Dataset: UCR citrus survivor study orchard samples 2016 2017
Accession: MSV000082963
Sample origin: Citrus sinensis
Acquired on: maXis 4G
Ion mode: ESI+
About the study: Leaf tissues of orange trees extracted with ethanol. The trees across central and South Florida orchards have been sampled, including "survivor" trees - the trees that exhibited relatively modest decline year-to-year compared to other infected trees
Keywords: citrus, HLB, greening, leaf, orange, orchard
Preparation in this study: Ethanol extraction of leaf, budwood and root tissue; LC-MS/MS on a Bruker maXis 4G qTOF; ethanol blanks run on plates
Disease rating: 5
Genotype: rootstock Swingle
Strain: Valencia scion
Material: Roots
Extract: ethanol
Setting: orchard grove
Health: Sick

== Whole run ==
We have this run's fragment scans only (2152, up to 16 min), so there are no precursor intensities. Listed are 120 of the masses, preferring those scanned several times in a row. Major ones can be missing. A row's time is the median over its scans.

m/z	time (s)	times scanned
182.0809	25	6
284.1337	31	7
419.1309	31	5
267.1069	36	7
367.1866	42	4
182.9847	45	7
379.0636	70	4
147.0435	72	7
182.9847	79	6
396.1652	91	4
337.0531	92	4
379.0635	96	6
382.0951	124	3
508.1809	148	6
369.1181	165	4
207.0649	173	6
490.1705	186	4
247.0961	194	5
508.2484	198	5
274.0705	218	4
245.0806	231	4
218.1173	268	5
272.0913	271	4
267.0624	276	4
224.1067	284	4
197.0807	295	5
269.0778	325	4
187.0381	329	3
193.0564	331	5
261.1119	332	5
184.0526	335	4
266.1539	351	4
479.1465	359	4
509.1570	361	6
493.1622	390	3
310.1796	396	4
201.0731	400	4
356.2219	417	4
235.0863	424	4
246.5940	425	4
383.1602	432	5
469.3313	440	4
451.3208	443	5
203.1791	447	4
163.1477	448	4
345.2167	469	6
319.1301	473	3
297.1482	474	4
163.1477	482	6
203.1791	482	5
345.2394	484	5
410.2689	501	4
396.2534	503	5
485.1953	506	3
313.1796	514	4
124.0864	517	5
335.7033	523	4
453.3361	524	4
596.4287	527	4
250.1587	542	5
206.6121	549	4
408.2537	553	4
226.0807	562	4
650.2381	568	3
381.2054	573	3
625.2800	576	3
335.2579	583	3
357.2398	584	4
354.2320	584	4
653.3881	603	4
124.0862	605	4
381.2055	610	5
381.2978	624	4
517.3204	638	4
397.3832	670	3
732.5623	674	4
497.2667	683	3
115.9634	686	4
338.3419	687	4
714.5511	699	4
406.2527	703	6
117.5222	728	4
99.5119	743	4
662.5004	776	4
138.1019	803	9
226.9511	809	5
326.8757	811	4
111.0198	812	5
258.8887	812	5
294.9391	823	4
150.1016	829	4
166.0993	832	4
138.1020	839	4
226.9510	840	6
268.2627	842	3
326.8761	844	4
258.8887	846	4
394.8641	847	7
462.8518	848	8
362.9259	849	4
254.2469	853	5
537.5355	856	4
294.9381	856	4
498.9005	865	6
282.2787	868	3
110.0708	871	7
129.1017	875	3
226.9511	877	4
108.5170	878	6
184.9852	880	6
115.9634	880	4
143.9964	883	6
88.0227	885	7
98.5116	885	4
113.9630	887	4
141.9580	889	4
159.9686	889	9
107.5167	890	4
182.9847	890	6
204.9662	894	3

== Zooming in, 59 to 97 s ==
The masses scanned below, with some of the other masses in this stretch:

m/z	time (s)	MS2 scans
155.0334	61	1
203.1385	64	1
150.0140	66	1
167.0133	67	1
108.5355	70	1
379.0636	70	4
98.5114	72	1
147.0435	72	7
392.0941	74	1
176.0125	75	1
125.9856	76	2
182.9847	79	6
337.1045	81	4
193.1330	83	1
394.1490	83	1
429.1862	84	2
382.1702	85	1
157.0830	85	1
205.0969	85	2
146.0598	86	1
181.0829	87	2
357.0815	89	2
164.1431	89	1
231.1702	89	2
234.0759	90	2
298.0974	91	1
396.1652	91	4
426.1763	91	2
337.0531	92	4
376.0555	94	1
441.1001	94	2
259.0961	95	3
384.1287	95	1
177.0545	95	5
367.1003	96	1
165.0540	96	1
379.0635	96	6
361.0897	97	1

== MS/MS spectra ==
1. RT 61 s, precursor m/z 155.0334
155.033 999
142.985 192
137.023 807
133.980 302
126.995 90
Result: C7H7O4+; most likely C7H6O4 as [M+H]+. No structure assigned. Estimated probability 0.96.
Assigned peaks:
- 137.023: C7H5O3+ (H2O lost)
- 155.033: C7H7O4+ (precursor)
Ranked candidates for C7H6O4 [M+H]+:
- 2,3-Dihydroxybenzoic acid, O=C(O)c1cccc(O)c1O: 0.24
- 2,4-Dihydroxybenzoic acid, O=C(O)c1ccc(O)cc1O: 0.07
- 2,5-dihydroxybenzoic acid, O=C(O)c1cc(O)ccc1O: 0.06
- 2,6-Dihydroxybenzoic acid, O=C(O)c1c(O)cccc1O: 0.04
- 6-methyl-2-oxopyran-3-carboxylic acid, Cc1ccc(C(=O)O)c(=O)o1: 0.03
- something else: 0.56

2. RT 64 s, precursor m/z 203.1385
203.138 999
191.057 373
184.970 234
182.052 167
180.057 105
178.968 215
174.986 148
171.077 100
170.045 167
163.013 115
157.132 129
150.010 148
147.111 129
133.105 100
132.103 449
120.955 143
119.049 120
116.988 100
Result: Tentative composition C9H19N2O3+. Much of the strong signal is not assigned to this ion.

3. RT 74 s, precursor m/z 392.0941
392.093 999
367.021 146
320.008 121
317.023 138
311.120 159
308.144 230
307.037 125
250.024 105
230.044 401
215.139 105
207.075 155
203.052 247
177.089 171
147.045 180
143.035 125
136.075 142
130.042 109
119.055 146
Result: Tentative composition C16H19NNaO9+. This scan alone may not settle the call.

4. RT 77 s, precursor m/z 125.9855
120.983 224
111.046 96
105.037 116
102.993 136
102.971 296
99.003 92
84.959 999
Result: Likely calcium adduct ion: CaC3H4NO2+. Estimated probability 0.65.

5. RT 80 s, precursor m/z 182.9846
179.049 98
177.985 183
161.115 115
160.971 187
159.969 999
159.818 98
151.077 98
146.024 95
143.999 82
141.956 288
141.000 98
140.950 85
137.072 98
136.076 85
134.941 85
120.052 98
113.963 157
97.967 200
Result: Likely inorganic or metal-containing ion. This scan alone may not settle the call. Estimated probability 0.78.

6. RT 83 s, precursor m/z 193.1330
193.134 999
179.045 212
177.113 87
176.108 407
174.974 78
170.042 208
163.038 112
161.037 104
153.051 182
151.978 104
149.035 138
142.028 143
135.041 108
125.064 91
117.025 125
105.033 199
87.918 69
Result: Composition C11H17N2O+; not identified further. This scan alone may not settle the call.

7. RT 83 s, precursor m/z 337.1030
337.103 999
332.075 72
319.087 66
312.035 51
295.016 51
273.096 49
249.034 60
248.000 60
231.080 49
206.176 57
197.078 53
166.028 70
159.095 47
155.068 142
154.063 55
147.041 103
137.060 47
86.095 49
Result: By mass alone: 86.095 C5H12N+. Commonly read as 86.095 (leucine or isoleucine immonium), though other structures fit. No formula scored well. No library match.

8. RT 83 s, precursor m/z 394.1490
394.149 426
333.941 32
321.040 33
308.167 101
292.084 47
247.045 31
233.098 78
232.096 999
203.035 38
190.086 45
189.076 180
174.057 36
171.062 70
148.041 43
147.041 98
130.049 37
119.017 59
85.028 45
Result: Tentative composition C19H24NO8+. This scan alone may not settle the call. Estimated probability 0.82.
Assigned peaks:
- 85.028: C4H5O2+
- 189.076: C8H13O5+
- 190.086: C11H12NO2+
- 232.096: C13H14NO3+ (C6H10O5 lost)
- 394.149: C19H24NO8+ (precursor)

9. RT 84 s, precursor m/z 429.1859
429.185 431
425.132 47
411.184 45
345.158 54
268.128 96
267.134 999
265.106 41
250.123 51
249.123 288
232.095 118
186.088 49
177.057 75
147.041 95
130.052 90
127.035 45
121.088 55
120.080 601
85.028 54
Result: C19H29N2O9+; most likely C19H28N2O9 as [M+H]+. No structure assigned. Estimated probability 0.81.
Assigned peaks:
- 85.028: C4H5O2+
- 120.080: C8H10N+
- 232.095: C13H14NO3+ (C6H15NO6 lost)
- 249.123: C13H17N2O3+ (C6H12O6 lost)
- 250.123: C17H16NO+
- 265.106: C14H17O5+ (C5H12N2O4 lost)
- 267.134: C13H19N2O4+ (C6H10O5 lost)
- 429.185: C19H29N2O9+ (precursor)

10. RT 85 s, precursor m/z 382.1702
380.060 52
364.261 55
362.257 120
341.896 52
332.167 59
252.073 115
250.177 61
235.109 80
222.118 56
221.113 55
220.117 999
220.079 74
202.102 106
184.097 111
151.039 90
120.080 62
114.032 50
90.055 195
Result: Tentatively CC(C)(COC1OC(CO)C(O)C(O)C1O)C(O)C(=O)NCCC(=O)O or a related isomer (C15H27NO10, [M+H]+). This scan alone may not settle the call. Estimated probability 0.52.
Assigned peaks:
- 90.055: C3H8NO2+
- 120.080: C8H10N+
- 151.039: C8H7O3+
- 184.097: C9H14NO3+ (C6H14O7 lost)
- 220.079: C8H14NO6+ (C7H14O4 lost)
- 220.117: C9H18NO5+ (C6H10O5 lost)
Ranked candidates for C15H27NO10 [M+H]+:
- CC(C)(COC1OC(CO)C(O)C(O)C1O)C(O)C(=O)NCCC(=O)O: 0.21
- something else: 0.79

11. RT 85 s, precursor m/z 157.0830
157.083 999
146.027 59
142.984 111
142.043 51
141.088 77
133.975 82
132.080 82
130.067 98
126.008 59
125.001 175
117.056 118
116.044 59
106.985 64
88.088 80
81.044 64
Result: Composition C6H14NaO3+; not identified further. This ion alone may not settle the call.

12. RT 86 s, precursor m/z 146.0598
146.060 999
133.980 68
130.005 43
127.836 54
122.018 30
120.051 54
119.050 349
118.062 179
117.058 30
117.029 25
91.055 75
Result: Composition C9H8NO+; not identified further. This scan alone may not settle the call. Estimated probability 0.97.
Assigned peaks:
- 91.055: C7H7+ (C2HNO lost)
- 119.050: C8H7O+ (HCN lost)
- 146.060: C9H8NO+ (precursor)

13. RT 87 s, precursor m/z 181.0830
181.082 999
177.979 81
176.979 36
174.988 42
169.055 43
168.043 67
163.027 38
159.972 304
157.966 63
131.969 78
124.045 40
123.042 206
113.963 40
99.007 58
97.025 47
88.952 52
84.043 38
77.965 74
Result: Likely inorganic or metal-containing ion. This scan alone may not settle the call. Estimated probability 0.77.

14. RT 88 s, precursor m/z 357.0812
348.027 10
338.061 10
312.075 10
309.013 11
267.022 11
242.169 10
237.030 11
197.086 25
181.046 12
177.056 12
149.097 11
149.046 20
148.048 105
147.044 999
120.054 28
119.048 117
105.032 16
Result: [M+H]+ of C15H16O10, probably Coumaroyl + C6H9O8, O=C(C=Cc1ccc(O)cc1)OC(C(=O)O)C(O)C(O)C(O)C(=O)O. Estimated probability 0.80.
Assigned peaks:
- 119.048: C8H7O+ (piece *C=Cc1ccc(O)cc1)
- 147.044: C9H7O2+ coumaroyl acylium
Ranked candidates for C15H16O10 [M+H]+:
- Coumaroyl + C6H9O8, O=C(C=Cc1ccc(O)cc1)OC(C(=O)O)C(O)C(O)C(O)C(=O)O: 0.80
- something else: 0.20

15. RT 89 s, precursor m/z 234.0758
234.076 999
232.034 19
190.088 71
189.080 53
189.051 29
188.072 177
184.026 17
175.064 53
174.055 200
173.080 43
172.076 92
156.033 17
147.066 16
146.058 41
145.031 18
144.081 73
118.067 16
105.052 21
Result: Tentative composition C12H12NO4+. This scan alone may not settle the call.

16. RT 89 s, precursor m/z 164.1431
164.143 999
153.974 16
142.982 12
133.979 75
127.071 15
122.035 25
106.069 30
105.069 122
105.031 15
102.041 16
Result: Composition C11H18N+; not identified further.

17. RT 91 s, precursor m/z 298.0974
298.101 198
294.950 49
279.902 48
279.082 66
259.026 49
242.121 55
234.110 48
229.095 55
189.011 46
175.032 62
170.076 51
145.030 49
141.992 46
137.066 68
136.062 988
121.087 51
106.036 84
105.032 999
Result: [M+H]+ of C11H15N5O3S, probably 5'-methylthioadenosine, CSCC1OC(n2cnc3c(N)ncnc32)C(O)C1O. Estimated probability 0.74.
Assigned peaks:
- 121.087: C5H13O3+ (C6H3N5S lost)
- 136.062: C5H6N5+ protonated adenine
- 145.030: C6H9O2S+ (C5H7N5O lost)
- 175.032: C9H7N2S+ (C2H9N3O3 lost)
- 189.011: C9H5N2OS+
Ranked candidates for C11H15N5O3S [M+H]+:
- 5'-methylthioadenosine, CSCC1OC(n2cnc3c(N)ncnc32)C(O)C1O: 0.74
- something else: 0.26

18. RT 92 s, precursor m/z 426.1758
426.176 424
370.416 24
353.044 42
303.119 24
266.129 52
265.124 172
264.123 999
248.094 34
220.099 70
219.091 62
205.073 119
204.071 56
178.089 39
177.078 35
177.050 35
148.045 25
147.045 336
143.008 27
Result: C20H28NO9+; most likely C20H27NO9 as [M+H]+. No structure assigned. Estimated probability 0.82.
Assigned peaks:
- 147.045: C9H7O2+
- 264.123: C14H18NO4+ (C6H10O5 lost)
- 426.176: C20H28NO9+ (precursor)

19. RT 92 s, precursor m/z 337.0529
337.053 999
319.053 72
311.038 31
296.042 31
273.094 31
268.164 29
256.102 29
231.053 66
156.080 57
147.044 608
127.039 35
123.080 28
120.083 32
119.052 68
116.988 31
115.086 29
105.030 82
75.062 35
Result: C13H14NaO9+; most likely C13H14O9 as [M+Na]+. No structure assigned. This ion alone may not settle the call. Estimated probability 0.91.
Assigned peaks:
- 105.030: C5H6NaO+
- 123.080: C8H11O+
- 127.039: C6H7O3+
- 147.044: C9H7O2+ (C4H7NaO7 lost)
- 337.053: C13H14NaO9+ (precursor)

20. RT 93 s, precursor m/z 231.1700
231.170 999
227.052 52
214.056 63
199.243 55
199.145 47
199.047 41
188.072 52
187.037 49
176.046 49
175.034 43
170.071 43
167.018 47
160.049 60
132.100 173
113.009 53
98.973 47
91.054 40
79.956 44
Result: Tentative composition C11H23N2O3+. This scan alone may not settle the call.

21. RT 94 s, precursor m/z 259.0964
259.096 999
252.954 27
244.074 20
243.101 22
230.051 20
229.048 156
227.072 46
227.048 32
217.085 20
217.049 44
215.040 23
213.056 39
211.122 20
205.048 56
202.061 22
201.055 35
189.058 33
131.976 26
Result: Neutral losses: C2H2O to 217.085, C3H6 to 217.049. Candidate ion formulas, none certain: C15H15O4+, score 0.93. If right, neutral C15H14O4, [M+H]+. If C15H15O4+: fragment formulas: 229.048 C13H9O4+, 217.085 C13H13O3+, 217.049 C12H9O4+, 205.048 C11H9O4+, 201.055 C12H9O3+. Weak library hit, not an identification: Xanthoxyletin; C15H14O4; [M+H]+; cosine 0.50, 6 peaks.

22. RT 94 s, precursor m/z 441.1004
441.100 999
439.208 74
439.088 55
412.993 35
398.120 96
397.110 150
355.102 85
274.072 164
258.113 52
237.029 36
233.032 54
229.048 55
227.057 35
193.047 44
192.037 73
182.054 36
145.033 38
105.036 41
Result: Tentative composition C17H22NaO12+.

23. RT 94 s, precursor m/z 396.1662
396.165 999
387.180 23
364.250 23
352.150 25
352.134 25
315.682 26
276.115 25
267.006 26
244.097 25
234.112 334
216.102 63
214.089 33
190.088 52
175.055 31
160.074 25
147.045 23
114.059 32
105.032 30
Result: C19H26NO8+; most likely C19H25NO8 as [M+H]+. No structure assigned. This scan alone may not settle the call. Estimated probability 0.81.
Assigned peaks:
- 105.032: C7H5O+
- 160.074: C10H10NO+
- 216.102: C13H14NO2+ (C6H12O6 lost)
- 234.112: C13H16NO3+ (C6H10O5 lost)
- 244.097: C14H14NO3+ (C5H12O5 lost)
- 396.165: C19H26NO8+ (precursor)

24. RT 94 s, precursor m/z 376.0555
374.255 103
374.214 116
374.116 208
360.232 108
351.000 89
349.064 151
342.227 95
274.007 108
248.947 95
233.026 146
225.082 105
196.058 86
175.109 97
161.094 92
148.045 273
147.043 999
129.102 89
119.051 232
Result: Tentative composition C16H14ClF3NO4+. Estimated probability 0.69.
Assigned peaks:
- 119.051: C5H8FO2+
- 147.043: C9H7O2+

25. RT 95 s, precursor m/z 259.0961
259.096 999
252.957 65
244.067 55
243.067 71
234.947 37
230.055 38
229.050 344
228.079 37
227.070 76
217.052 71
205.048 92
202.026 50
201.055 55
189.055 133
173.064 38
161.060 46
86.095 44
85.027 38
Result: Neutral losses: CH4O to 227.070. By mass alone: 86.095 C5H12N+. No formula scored well. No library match.

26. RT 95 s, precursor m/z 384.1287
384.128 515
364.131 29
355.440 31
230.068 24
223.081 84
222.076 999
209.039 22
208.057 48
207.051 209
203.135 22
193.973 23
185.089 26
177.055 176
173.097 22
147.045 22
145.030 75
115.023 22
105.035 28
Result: C17H22NO9+; most likely C17H21NO9 as [M+H]+. No structure assigned. Estimated probability 0.81.
Assigned peaks:
- 177.055: C10H9O3+
- 222.076: C11H12NO4+ (C6H10O5 lost)
- 384.128: C17H22NO9+ (precursor)

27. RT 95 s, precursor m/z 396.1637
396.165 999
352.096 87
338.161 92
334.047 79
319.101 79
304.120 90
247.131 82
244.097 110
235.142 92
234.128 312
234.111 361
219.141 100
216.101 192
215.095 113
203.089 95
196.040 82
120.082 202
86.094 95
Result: C19H26NO8+; most likely C19H25NO8 as [M+H]+. No structure assigned. This scan alone may not settle the call. Estimated probability 0.78.
Assigned peaks:
- 216.101: C13H14NO2+ (C6H12O6 lost)
- 234.111: C13H16NO3+ (C6H10O5 lost)
- 234.128: C17H16N+
- 244.097: C14H14NO3+ (C5H12O5 lost)
- 247.131: C15H19O3+ (C4H7NO5 lost)
- 304.120: C16H18NO5+ (C3H8O3 lost)
- 338.161: C17H24NO6+ (C2H2O2 lost)
- 396.165: C19H26NO8+ (precursor)

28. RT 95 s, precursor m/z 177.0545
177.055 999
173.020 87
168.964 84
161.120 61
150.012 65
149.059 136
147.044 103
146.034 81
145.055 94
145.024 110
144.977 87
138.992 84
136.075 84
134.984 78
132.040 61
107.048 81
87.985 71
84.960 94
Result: Composition C10H9O3+; not identified further. May be an in-source fragment.

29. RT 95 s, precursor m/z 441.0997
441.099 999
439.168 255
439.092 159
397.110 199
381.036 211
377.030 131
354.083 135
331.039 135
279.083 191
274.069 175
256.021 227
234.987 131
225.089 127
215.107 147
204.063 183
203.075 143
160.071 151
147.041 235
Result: Tentative composition C17H22NaO12+. This scan alone may not settle the call.

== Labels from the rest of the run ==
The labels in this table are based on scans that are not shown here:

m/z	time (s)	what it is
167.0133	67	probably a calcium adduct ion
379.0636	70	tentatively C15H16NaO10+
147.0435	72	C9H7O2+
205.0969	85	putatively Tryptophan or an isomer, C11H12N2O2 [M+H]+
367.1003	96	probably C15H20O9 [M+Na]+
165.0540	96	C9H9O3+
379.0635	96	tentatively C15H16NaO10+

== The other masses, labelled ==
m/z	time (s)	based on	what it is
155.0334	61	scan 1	probably C7H6O4 [M+H]+
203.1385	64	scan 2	tentatively C9H19N2O3+ (the spectrum may be mixed)
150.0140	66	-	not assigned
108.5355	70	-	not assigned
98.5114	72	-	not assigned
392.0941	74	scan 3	tentatively C16H19NNaO9+
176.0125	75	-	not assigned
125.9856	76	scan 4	probably a calcium adduct ion
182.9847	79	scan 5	probably an inorganic or metal-containing ion
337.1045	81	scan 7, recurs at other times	not assigned (perhaps background, or a peak's tail)
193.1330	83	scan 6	probably C11H17N2O+
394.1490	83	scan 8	tentatively C19H24NO8+
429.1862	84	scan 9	probably C19H28N2O9 [M+H]+
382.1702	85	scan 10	tentatively CC(C)(COC1OC(CO)C(O)C(O)C1O)C(O)C(=O)NCCC(=O)O or an isomer, C15H27NO10 [M+H]+
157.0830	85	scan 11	probably C6H14NaO3+
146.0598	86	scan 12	probably C9H8NO+
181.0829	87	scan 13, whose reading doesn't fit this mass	not assigned
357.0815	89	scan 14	likely Coumaroyl + C6H9O8, C15H16O10 [M+H]+
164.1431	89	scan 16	probably C11H18N+
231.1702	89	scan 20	tentatively C11H23N2O3+
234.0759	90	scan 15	tentatively C12H12NO4+
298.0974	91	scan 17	likely 5'-methylthioadenosine, C11H15N5O3S [M+H]+
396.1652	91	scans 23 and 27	probably C19H25NO8 [M+H]+
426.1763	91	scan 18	probably C20H27NO9 [M+H]+
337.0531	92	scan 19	probably C13H14O9 [M+Na]+
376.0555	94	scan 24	tentatively C16H14ClF3NO4+
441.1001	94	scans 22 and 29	tentatively C17H22NaO12+
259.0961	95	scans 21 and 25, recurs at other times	not assigned (perhaps background, or a peak's tail)
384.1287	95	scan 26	probably C17H21NO9 [M+H]+
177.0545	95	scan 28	probably C10H9O3+
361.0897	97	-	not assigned